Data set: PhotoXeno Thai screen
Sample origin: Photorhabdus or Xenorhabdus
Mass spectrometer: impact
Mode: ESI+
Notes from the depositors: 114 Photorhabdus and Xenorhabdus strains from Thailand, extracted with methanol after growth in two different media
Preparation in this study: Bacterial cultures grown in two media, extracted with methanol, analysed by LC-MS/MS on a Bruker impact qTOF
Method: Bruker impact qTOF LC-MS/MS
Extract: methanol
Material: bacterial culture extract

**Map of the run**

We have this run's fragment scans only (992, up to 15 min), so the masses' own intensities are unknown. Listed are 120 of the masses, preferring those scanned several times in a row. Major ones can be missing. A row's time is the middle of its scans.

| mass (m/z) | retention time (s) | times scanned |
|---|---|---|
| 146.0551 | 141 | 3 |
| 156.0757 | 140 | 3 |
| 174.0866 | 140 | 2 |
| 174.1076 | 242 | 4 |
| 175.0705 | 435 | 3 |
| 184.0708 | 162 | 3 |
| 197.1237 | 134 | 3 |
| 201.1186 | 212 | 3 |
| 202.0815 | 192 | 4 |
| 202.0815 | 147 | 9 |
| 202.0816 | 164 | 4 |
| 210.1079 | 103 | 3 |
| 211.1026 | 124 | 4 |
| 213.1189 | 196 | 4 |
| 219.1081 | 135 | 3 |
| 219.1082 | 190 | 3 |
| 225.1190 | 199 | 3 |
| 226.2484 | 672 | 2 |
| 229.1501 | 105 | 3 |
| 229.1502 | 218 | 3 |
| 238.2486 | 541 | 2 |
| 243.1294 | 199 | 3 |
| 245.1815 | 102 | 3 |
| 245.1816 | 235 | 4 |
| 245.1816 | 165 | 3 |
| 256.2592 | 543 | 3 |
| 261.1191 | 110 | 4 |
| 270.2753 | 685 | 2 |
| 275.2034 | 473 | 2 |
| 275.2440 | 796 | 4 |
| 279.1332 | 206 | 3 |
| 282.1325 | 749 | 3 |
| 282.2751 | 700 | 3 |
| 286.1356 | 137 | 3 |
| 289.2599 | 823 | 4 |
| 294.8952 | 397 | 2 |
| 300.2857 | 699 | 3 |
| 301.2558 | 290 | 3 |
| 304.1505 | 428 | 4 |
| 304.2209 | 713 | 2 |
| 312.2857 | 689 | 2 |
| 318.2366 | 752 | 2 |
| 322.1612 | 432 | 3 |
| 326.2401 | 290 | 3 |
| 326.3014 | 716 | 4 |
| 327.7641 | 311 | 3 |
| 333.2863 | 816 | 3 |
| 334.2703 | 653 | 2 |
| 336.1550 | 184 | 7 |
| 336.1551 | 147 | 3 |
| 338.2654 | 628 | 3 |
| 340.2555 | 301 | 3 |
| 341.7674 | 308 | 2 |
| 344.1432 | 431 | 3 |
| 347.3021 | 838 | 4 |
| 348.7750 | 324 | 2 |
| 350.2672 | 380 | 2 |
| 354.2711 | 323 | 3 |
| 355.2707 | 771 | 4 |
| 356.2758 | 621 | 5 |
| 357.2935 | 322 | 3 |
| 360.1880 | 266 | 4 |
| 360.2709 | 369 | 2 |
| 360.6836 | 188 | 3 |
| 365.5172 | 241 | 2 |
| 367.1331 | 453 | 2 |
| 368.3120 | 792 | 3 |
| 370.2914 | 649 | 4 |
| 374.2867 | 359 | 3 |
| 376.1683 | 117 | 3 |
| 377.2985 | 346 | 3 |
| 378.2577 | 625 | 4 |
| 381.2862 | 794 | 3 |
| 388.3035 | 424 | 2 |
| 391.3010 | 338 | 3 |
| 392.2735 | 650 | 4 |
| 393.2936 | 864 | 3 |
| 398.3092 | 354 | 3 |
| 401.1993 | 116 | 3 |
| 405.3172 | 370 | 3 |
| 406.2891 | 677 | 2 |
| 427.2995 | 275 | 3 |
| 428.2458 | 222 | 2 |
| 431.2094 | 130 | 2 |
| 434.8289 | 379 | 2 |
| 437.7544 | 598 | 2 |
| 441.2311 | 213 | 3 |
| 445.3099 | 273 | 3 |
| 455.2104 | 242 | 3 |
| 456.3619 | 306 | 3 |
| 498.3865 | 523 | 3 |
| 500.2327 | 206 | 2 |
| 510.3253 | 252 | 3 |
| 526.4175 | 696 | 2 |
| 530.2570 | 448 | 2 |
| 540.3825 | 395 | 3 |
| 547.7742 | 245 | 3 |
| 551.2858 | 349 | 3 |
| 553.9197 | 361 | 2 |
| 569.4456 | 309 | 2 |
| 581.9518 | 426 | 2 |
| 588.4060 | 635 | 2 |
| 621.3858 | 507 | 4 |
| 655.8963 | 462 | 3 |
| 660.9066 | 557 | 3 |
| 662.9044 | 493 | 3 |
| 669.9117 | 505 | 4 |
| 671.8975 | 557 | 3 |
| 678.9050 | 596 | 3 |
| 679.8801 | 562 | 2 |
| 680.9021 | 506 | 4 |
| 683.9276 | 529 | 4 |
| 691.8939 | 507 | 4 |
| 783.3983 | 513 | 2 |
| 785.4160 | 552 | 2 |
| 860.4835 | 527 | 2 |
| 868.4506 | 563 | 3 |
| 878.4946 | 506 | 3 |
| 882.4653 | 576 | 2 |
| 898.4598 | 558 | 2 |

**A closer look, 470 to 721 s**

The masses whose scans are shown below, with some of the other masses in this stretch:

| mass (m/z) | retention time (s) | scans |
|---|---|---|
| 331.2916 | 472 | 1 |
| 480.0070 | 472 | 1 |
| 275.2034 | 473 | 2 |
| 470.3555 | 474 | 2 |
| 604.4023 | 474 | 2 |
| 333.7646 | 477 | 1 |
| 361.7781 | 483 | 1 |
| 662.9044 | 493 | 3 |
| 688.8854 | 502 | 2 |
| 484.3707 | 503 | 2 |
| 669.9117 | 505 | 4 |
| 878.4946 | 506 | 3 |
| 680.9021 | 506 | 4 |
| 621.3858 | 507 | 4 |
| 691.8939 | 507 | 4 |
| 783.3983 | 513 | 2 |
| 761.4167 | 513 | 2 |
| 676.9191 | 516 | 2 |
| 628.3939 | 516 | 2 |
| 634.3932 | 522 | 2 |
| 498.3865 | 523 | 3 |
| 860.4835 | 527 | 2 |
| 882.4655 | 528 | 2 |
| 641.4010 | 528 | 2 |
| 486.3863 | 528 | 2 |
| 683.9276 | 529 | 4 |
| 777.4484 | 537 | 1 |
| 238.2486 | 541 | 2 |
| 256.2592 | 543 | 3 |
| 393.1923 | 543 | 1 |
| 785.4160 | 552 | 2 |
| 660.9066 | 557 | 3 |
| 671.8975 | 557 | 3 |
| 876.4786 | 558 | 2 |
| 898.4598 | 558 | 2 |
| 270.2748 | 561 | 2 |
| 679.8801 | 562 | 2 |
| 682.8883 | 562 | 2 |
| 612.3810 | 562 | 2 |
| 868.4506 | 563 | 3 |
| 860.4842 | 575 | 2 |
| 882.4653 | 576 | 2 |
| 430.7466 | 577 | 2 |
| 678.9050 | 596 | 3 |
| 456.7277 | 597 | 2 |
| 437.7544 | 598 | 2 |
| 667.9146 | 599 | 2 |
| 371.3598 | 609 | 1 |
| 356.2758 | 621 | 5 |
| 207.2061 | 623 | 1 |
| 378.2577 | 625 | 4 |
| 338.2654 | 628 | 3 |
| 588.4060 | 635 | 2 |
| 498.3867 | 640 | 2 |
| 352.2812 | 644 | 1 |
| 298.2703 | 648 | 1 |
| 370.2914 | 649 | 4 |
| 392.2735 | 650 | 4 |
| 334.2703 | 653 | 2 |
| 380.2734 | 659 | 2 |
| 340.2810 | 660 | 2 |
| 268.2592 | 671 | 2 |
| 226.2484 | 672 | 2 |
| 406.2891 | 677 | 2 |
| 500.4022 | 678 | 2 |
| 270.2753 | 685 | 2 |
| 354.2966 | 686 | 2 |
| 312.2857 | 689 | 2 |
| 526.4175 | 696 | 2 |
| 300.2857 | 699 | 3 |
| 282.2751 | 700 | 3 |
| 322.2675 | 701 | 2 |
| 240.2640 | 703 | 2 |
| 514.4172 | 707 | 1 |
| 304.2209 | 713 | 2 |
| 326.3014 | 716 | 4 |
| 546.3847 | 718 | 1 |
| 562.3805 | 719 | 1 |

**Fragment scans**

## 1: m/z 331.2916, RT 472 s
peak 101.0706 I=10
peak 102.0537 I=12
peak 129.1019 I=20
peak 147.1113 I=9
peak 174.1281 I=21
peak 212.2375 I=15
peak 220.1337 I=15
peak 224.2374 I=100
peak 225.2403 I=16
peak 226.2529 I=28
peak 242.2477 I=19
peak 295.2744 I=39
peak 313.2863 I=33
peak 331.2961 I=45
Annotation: Low-mass fragments fit 102.0537 C4H8NO2+, 101.0706 C4H9N2O+. Formula candidates: C18H39N2O3+, score 0.18. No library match.

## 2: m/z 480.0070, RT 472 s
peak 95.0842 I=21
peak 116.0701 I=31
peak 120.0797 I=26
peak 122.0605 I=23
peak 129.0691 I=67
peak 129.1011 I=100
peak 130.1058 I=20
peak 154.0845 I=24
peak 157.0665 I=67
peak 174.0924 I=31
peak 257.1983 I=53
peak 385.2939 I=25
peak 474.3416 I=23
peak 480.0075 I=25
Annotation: Low-mass fragments fit 116.0701 C5H10NO2+. No confident formula. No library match.

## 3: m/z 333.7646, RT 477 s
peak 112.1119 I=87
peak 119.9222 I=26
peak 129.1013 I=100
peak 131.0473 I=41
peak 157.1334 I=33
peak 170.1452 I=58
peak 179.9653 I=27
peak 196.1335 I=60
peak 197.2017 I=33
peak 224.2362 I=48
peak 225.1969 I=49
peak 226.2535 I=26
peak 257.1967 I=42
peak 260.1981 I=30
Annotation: Low-mass fragments fit 112.1119 C7H14N+. No confident formula. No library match.

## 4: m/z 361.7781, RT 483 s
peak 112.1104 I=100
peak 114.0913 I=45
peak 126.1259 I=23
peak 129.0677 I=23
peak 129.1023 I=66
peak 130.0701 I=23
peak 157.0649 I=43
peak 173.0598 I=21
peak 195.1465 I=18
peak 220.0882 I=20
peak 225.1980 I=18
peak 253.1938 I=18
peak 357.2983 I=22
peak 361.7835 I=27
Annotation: Low-mass fragments fit 126.1259 C8H16N+, 112.1104 C7H14N+. No confident formula. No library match.

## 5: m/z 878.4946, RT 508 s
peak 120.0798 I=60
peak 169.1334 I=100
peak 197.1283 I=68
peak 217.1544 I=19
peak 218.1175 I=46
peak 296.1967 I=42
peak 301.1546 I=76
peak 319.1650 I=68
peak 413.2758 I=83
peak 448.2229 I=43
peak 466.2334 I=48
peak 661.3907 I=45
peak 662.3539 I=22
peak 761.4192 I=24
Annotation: The ion is C46H68N7O10+. Confidence 0.90.
Peak assignments:
218.1175: C13H16NO2+
217.1544: C10H21N2O3+
197.1283: C10H17N2O2+
169.1334: C9H17N2O+
120.0798: C8H10N+

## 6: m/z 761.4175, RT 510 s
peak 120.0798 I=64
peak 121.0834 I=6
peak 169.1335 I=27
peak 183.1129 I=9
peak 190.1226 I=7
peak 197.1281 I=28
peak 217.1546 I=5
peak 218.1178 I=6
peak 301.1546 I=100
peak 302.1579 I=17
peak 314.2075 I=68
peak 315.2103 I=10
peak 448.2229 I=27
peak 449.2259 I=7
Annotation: Formula C41H56N6O8, ion [M+H]+. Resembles xentrivalpeptide Q (CC(C)C(NC(=O)Cc1ccccc1)C(=O)NC1C(=O)NC(Cc2ccccc2)C(=O)N2CCCC2C(=O)NC(C(C)C)C(=O)NC(C(C)C)C(=O)OC1C) but not peak for peak; possibly an isomer.
Peak assignments:
218.1178: C13H16NO2+
197.1281: C10H17N2O2+
190.1226: C12H16NO+
169.1335: C9H17N2O+
120.0798: C8H10N+

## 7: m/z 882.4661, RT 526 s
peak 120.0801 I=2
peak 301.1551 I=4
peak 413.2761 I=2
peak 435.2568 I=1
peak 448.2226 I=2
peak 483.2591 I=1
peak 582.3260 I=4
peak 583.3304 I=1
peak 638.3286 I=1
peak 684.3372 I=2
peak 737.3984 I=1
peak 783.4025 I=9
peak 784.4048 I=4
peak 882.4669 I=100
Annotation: [M+Na]+ of C46H65N7O9: xentrivalpeptide A, CC(C)C(NC(=O)Cc1ccccc1)C(=O)NC1C(=O)NC(Cc2ccccc2)C(=O)N2CCCC2C(=O)NC(C(C)C)C(=O)NC(C(C)C)C(=O)NC(C(C)C)C(=O)OC1C, or an isomer much like it. Confidence 0.90.
Ranked candidates for C46H65N7O9 [M+Na]+:
xentrivalpeptide A, CC(C)C(NC(=O)Cc1ccccc1)C(=O)NC1C(=O)NC(Cc2ccccc2)C(=O)N2CCCC2C(=O)NC(C(C)C)C(=O)NC(C(C)C)C(=O)NC(C(C)C)C(=O)OC1C, p=0.43
something else, p=0.57
Peak assignments:
882.4669: C46H65N7NaO9+ precursor
120.0801: C8H10N+

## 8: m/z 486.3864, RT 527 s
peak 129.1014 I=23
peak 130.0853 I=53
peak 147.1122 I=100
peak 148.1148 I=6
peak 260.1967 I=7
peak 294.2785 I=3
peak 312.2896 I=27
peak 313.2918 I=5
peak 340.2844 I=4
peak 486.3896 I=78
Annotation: Likely formula C26H51N3O5 ([M+H]+, ion C26H52N3O5+). Confidence 1.00. Likely class: Polypeptides.
Ranked candidates for C26H51N3O5 [M+H]+:
CCCCCCCCCCCC(O)CC(=O)NC(C(=O)NC(CCCCN)C(=O)O)C(C)CC (in silico), p=0.09
CCCCCCCCCCCC(O)CC(=O)NC(CC(C)C)C(=O)NC(CCCCN)C(=O)O (in silico), p=0.04
something else, p=0.87
Peak assignments:
486.3896: C26H52N3O5+ precursor
312.2896: C19H38NO2+
147.1122: C6H15N2O2+
130.0853: C6H12NO2+

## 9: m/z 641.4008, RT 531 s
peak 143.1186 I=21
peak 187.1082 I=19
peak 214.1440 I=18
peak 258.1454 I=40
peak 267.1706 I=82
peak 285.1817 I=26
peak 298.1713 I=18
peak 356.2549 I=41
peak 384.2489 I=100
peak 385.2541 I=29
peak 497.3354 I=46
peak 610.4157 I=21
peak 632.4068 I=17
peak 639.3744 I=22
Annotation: Low-mass fragments fit 143.1186 C7H15N2O+. No confident formula. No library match.

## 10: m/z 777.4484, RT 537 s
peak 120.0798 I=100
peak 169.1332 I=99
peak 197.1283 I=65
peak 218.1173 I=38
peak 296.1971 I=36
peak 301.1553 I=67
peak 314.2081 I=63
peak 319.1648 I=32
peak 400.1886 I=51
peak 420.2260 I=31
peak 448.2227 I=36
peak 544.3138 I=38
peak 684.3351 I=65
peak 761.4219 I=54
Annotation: Tentative composition C42H61N6O8+. Confidence 0.63.
Peak assignments:
761.4219: C41H57N6O8+ loss of CH4
448.2227: C26H30N3O4+
218.1173: C13H16NO2+
197.1283: C10H17N2O2+
169.1332: C9H17N2O+
120.0798: C8H10N+

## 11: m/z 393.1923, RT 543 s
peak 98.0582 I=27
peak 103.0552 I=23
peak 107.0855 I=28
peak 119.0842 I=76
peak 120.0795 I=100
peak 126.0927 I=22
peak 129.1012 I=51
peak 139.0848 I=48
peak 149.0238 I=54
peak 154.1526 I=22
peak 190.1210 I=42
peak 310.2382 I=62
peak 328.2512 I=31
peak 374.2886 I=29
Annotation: Low-mass fragments fit 107.0855 C8H11+. No confident formula. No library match.

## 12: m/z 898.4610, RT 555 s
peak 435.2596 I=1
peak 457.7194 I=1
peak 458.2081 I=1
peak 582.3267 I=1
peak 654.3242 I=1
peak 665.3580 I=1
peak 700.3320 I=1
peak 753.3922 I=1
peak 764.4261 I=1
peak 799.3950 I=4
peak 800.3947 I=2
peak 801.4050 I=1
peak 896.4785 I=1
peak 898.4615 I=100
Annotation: Likely formula C46H65N7O10 ([M+Na]+, ion C46H65N7NaO10+). Confidence 0.91. Likely class: Peptidomimetics. This ion alone may not settle the call.

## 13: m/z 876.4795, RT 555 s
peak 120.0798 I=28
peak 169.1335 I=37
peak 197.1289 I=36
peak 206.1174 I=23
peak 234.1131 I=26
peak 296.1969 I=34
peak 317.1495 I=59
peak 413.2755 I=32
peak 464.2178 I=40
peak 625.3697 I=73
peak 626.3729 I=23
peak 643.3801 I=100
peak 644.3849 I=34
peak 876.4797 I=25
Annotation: Comes out with scan 12, and the two masses fit one molecule, C46H65N7O10, as [M+Na]+ there and [M+H]+ here. So this ion is probably C46H66N7O10+.
Peak assignments:
876.4797: C46H66N7O10+ precursor
197.1289: C10H17N2O2+
169.1335: C9H17N2O+
120.0798: C8H10N+

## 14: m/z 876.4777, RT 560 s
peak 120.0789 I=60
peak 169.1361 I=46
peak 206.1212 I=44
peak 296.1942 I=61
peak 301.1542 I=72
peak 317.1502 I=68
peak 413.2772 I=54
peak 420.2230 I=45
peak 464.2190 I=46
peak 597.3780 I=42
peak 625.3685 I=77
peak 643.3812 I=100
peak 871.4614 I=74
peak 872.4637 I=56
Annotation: Comes out with scan 12, and together they fit one molecule, C46H65N7O10, as [M+Na]+ there and [M+H]+ here. So this ion is probably C46H66N7O10+.
Peak assignments:
206.1212: C6H16N5O3+
120.0789: C8H10N+

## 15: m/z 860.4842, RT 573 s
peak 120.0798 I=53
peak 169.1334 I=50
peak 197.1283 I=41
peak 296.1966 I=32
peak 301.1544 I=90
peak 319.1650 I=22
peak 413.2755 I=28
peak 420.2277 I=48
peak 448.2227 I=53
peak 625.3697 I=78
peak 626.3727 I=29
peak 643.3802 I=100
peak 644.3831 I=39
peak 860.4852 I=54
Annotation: C46H65N7O9, seen as [M+H]+. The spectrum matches xentrivalpeptide A, CC(C)C(NC(=O)Cc1ccccc1)C(=O)NC1C(=O)NC(Cc2ccccc2)C(=O)N2CCCC2C(=O)NC(C(C)C)C(=O)NC(C(C)C)C(=O)NC(C(C)C)C(=O)OC1C (MSI level 2).
Peak assignments:
860.4852: C46H66N7O9+ precursor
197.1283: C10H17N2O2+
169.1334: C9H17N2O+
120.0798: C8H10N+ phenylalanine immonium

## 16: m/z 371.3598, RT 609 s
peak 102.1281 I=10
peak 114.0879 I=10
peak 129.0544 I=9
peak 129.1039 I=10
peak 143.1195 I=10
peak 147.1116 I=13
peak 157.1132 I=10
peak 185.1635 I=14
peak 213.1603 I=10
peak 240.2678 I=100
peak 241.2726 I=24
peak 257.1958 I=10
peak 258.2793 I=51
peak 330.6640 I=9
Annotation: Likely formula C22H46N2O2 ([M+H]+, ion C22H47N2O2+). A better scan would help confirm this. Confidence 0.87.
Peak assignments:
258.2793: C16H36NO+
240.2678: C16H34N+
185.1635: C10H21N2O+
147.1116: C6H15N2O2+
102.1281: C6H16N+

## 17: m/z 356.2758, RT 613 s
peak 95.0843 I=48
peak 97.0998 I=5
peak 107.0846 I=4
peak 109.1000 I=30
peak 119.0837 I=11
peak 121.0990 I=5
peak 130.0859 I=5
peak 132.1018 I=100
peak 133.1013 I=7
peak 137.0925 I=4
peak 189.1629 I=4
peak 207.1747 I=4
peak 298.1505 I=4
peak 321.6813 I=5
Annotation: Likely formula C20H37NO4 ([M+H]+, ion C20H38NO4+). Confidence 0.94. Likely class: Carboxylic acids and derivatives.
Peak assignments:
189.1629: C14H21+
133.1013: C10H13+
132.1018: C6H14NO2+
130.0859: C6H12NO2+
121.0990: C9H13+
119.0837: C9H11+
109.1000: C8H13+
107.0846: C8H11+
97.0998: C7H13+
95.0843: C7H11+

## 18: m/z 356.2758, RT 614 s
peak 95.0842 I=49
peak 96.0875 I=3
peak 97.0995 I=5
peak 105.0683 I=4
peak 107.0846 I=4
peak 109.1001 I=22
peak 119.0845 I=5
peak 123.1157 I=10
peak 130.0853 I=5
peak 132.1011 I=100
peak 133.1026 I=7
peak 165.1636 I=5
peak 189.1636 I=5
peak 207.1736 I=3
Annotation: Likely formula C20H37NO4 ([M+H]+, ion C20H38NO4+). Confidence 0.96. Likely class: Carboxylic acids and derivatives.
Peak assignments:
189.1636: C14H21+
165.1636: C12H21+
132.1011: C6H14NO2+
130.0853: C6H12NO2+
123.1157: C9H15+
119.0845: C9H11+
109.1001: C8H13+
97.0995: C7H13+
95.0842: C7H11+

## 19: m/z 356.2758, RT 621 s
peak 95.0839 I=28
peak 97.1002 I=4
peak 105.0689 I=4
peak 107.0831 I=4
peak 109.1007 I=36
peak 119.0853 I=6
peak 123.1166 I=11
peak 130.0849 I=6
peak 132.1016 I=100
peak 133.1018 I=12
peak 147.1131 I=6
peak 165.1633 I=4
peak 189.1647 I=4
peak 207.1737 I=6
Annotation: Likely formula C20H37NO4 ([M+H]+, ion C20H38NO4+). Confidence 0.95. Likely class: Carboxylic acids and derivatives.
Peak assignments:
207.1737: C14H23O+
189.1647: C14H21+
165.1633: C12H21+
133.1018: C10H13+
132.1016: C6H14NO2+
130.0849: C6H12NO2+
123.1166: C9H15+
119.0853: C9H11+
109.1007: C8H13+
107.0831: C8H11+
95.0839: C7H11+

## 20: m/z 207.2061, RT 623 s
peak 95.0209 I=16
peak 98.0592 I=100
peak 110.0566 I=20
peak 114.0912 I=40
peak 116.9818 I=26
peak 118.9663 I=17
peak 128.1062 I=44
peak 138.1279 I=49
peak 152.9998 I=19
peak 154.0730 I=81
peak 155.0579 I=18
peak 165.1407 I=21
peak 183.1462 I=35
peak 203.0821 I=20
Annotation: No confident formula. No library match.

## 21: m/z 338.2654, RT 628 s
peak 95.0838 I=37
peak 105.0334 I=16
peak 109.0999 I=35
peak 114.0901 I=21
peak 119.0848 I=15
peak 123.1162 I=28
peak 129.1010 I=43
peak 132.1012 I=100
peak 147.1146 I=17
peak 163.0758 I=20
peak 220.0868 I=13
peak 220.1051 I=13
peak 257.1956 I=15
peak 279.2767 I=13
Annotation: The ion is C20H36NO3+. Confidence 0.94.
Peak assignments:
163.0758: C10H11O2+
147.1146: C11H15+
132.1012: C6H14NO2+
123.1162: C9H15+
119.0848: C9H11+
114.0901: C6H12NO+
109.0999: C8H13+
105.0334: C7H5O+
95.0838: C7H11+

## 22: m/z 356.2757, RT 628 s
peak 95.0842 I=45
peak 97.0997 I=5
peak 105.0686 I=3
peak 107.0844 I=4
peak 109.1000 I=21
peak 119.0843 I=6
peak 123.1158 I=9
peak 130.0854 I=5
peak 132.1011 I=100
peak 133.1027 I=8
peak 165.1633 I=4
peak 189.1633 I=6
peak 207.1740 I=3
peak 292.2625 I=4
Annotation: Likely formula C20H37NO4 ([M+H]+, ion C20H38NO4+). Confidence 0.96. Likely class: Carboxylic acids and derivatives.
Peak assignments:
189.1633: C14H21+
132.1011: C6H14NO2+
130.0854: C6H12NO2+
123.1158: C9H15+
119.0843: C9H11+
109.1000: C8H13+
107.0844: C8H11+
97.0997: C7H13+
95.0842: C7H11+

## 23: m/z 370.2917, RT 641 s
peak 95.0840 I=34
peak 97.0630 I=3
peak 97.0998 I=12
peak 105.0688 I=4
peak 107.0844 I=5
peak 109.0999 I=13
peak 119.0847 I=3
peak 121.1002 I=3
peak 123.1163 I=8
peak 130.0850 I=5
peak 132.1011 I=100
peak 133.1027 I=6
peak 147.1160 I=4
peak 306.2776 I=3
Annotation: Tentative composition C21H40NO4+. Confidence 0.80. Likely class: Carboxylic acids and derivatives.
Peak assignments:
132.1011: C6H14NO2+
130.0850: C6H12NO2+
123.1163: C9H15+
109.0999: C8H13+
107.0844: C8H11+
97.0998: C7H13+
95.0840: C7H11+

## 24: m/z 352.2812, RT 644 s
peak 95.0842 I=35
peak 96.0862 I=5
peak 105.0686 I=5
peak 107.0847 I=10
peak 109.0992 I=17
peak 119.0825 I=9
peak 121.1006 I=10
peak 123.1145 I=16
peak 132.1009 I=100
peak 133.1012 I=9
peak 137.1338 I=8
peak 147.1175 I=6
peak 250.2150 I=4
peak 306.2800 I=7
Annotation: The ion is C21H38NO3+. Confidence 0.94.
Peak assignments:
306.2800: C20H36NO+ loss of CH2O2
250.2150: C16H28NO+
147.1175: C11H15+
133.1012: C10H13+
132.1009: C6H14NO2+
123.1145: C9H15+
121.1006: C9H13+
109.0992: C8H13+
107.0847: C8H11+
105.0686: C8H9+
95.0842: C7H11+

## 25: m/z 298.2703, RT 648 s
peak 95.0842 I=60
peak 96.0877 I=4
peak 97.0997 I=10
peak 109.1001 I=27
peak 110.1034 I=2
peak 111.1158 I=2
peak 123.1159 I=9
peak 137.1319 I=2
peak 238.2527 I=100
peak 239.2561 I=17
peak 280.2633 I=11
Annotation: Likely formula C18H35NO2 ([M+H]+, ion C18H36NO2+). Confidence 0.73.
Ranked candidates for C18H35NO2 [M+H]+:
CC(=O)NCCCCCCCC=CCCCCCCCO (in silico), p=0.12
C=CCCCCCCCCCCCC(O)C(C)NC(C)=O (in silico), p=0.03
something else, p=0.85
Peak assignments:
280.2633: C18H34NO+ loss of H2O
238.2527: C16H32N+ loss of C2H4O2
123.1159: C9H15+
109.1001: C8H13+
97.0997: C7H13+
95.0842: C7H11+

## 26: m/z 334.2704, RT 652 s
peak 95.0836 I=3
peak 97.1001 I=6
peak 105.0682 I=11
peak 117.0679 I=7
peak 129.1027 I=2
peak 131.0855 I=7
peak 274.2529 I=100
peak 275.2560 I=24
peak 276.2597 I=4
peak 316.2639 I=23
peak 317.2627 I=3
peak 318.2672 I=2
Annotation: Likely formula C21H35NO2 ([M+H]+, ion C21H36NO2+). Confidence 0.98. Likely class: Benzene and substituted derivatives.
Peak assignments:
316.2639: C21H34NO+ loss of H2O
274.2529: C19H32N+ loss of C2H4O2
131.0855: C10H11+
117.0679: C9H9+
105.0682: C8H9+
97.1001: C7H13+

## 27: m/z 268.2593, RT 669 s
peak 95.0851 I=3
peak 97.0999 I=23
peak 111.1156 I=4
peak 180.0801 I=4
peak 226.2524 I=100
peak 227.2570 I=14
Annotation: The ion is C17H34NO+. Confidence 0.97.
Ranked candidates for C17H33NO [M+H]+:
CCCCC=CCCCCCCCCCNC(C)=O (in silico), p=0.17
something else, p=0.83
Peak assignments:
226.2524: C15H32N+ loss of C2H2O
97.0999: C7H13+

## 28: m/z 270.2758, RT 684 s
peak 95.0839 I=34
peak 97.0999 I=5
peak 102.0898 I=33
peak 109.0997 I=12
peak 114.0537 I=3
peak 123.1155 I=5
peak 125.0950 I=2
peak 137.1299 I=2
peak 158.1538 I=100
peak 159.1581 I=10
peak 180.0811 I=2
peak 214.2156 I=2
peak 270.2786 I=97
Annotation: Likely formula C17H35NO ([M+H]+, ion C17H36NO+). Confidence 0.93.
Ranked candidates for C17H35NO [M+H]+:
N-octylnonanamide, CCCCCCCCNC(=O)CCCCCCCC, p=0.14
N-(2-ethylhexyl)-3,5,5-trimethylhexanamide, CCCCC(CC)CNC(=O)CC(C)CC(C)(C)C, p=0.09
7-methyl-N-octyloctanamide, CCCCCCCCNC(=O)CCCCCC(C)C, p=0.06
something else, p=0.71
Peak assignments:
270.2786: C17H36NO+ precursor
158.1538: C9H20NO+
123.1155: C9H15+
109.0997: C8H13+
102.0898: C5H12NO+
97.0999: C7H13+
95.0839: C7H11+

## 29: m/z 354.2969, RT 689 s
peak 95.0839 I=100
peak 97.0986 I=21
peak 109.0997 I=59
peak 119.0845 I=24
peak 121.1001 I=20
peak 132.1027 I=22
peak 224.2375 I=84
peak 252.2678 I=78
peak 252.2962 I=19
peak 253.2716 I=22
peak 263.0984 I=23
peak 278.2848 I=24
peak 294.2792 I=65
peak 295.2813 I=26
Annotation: The ion is C21H40NO3+. Confidence 0.90.
Peak assignments:
294.2792: C19H36NO+ loss of C2H4O2
278.2848: C19H36N+ loss of C2H4O3
252.2678: C17H34N+
224.2375: C15H30N+
132.1027: C6H14NO2+
121.1001: C9H13+
119.0845: C9H11+
109.0997: C8H13+
95.0839: C7H11+

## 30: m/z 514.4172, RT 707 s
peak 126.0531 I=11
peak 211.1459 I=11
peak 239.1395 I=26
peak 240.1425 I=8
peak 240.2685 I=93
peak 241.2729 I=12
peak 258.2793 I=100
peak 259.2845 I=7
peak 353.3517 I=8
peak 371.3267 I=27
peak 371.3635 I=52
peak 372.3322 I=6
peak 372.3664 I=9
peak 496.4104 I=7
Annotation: No confident formula. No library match.

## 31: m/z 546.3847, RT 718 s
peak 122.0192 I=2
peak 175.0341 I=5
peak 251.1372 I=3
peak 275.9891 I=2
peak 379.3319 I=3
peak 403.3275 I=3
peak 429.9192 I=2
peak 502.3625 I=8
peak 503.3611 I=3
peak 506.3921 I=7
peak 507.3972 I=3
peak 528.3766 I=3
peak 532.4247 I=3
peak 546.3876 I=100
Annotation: Tentative composition C29H53N3NaO5+. A better scan would help confirm this. Confidence 0.65.
Peak assignments:
546.3876: C29H53N3NaO5+ precursor
528.3766: C29H51N3NaO4+ loss of H2O

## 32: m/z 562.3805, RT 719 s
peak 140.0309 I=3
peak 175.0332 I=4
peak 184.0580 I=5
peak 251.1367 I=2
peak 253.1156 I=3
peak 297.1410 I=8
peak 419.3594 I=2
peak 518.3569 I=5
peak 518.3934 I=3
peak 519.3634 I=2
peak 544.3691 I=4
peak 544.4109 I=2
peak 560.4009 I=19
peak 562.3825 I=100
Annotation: Precursor loses H2O to 544.3691, CO2 to 518.3934. No confident formula. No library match.

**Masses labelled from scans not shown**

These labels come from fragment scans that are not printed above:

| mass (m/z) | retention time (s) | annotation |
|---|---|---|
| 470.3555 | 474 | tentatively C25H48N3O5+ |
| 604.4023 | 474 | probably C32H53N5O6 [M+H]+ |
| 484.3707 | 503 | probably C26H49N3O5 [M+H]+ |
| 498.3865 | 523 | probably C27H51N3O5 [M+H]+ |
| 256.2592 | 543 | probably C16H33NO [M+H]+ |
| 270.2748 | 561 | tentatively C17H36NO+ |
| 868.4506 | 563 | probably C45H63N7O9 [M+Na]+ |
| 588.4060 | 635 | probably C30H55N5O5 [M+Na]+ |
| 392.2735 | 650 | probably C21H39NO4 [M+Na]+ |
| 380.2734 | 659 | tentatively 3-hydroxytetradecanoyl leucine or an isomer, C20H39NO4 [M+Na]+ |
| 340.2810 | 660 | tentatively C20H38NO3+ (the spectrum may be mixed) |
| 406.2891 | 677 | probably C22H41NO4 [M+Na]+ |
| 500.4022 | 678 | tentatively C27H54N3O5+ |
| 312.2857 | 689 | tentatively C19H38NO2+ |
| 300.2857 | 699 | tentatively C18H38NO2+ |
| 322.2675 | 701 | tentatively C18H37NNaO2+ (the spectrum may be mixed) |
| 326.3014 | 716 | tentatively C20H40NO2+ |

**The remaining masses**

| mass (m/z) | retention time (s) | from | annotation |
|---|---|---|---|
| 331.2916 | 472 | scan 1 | unlabelled |
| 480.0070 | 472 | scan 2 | unlabelled |
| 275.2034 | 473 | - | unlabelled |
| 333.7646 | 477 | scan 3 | unlabelled |
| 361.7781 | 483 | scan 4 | unlabelled |
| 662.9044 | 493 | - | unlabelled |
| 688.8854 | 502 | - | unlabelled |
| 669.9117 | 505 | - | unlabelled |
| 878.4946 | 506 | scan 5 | C46H68N7O10+ |
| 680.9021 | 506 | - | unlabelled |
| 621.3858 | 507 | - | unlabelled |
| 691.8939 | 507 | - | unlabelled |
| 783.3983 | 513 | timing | probably [M+Na]+ of the molecule that gives 761.4167 (tentatively xentrivalpeptide Q or an isomer) |
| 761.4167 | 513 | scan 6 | tentatively xentrivalpeptide Q or an isomer, C41H56N6O8 [M+H]+ |
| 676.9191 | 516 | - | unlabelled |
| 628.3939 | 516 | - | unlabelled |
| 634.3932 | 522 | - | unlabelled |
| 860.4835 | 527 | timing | probably [M+H]+ of the molecule that gives 882.4655 (xentrivalpeptide A or an isomer) |
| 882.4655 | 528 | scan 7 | xentrivalpeptide A or an isomer, C46H65N7O9 [M+Na]+ |
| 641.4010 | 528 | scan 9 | unlabelled |
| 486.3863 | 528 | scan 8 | probably C26H51N3O5 [M+H]+ |
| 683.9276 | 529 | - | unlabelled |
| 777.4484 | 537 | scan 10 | tentatively C42H61N6O8+ |
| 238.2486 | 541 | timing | probably [M+H-H2O]+ of the molecule that gives 256.2592 (C16H33NO) |
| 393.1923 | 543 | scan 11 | unlabelled |
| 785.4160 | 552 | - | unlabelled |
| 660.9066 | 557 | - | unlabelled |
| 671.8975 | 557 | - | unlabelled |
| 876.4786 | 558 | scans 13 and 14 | probably C46H65N7O10 [M+H]+ |
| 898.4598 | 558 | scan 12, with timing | probably [M+Na]+ of the molecule that gives 876.4786 (C46H65N7O10) |
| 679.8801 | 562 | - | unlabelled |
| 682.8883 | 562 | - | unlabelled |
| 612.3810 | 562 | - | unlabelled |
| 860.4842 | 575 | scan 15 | putatively xentrivalpeptide A, C46H65N7O9 [M+H]+ |
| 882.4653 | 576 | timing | probably [M+Na]+ of the molecule that gives 860.4842 (putatively xentrivalpeptide A) |
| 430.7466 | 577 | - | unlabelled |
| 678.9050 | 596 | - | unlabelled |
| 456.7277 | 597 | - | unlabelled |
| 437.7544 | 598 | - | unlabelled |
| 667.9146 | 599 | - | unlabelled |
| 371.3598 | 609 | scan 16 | probably C22H46N2O2 [M+H]+ |
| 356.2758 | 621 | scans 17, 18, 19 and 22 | probably C20H37NO4 [M+H]+ |
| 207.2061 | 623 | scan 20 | unlabelled |
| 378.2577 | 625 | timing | probably [M+Na]+ of the molecule that gives 356.2758 (C20H37NO4) |
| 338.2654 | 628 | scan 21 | C20H36NO3+ |
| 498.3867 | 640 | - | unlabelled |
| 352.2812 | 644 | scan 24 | C21H38NO3+ |
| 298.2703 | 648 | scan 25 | probably C18H35NO2 [M+H]+ |
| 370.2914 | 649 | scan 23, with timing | probably [M+H]+ of the molecule that gives 392.2735 (C21H39NO4) |
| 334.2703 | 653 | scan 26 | probably C21H35NO2 [M+H]+ |
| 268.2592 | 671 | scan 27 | C17H34NO+ |
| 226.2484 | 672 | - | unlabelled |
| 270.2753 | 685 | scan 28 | probably C17H35NO [M+H]+ |
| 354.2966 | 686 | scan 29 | C21H40NO3+ |
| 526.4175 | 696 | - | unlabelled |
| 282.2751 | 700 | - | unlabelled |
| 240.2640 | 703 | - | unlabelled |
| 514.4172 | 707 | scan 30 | unlabelled |
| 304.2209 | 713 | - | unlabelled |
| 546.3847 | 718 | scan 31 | tentatively C29H53N3NaO5+ |
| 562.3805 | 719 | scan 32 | unlabelled |

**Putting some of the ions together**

- At 513 s, 2 masses probably come from one molecule, tentatively xentrivalpeptide Q or an isomer (C41H56N6O8): 761.4167 [M+H]+ and 783.3983 [M+Na]+.
- At 528 s, 2 masses probably come from one molecule, xentrivalpeptide A or an isomer (C46H65N7O9): 882.4655 [M+Na]+ and 860.4835 [M+H]+.
- At 543 s, 2 masses probably come from one molecule, C16H33NO: 256.2592 [M+H]+ and 238.2486 [M+H-H2O]+.
- At 558 s, 2 masses probably come from one molecule, C46H65N7O10: 876.4786 [M+H]+ and 898.4598 [M+Na]+.
- At 575 s, 2 masses probably come from one molecule, putatively xentrivalpeptide A (C46H65N7O9): 860.4842 [M+H]+ and 882.4653 [M+Na]+.
- At 621 s, 2 masses probably come from one molecule, C20H37NO4: 356.2758 [M+H]+ and 378.2577 [M+Na]+.
- At 650 s, 2 masses probably come from one molecule, C21H39NO4: 392.2735 [M+Na]+ and 370.2914 [M+H]+.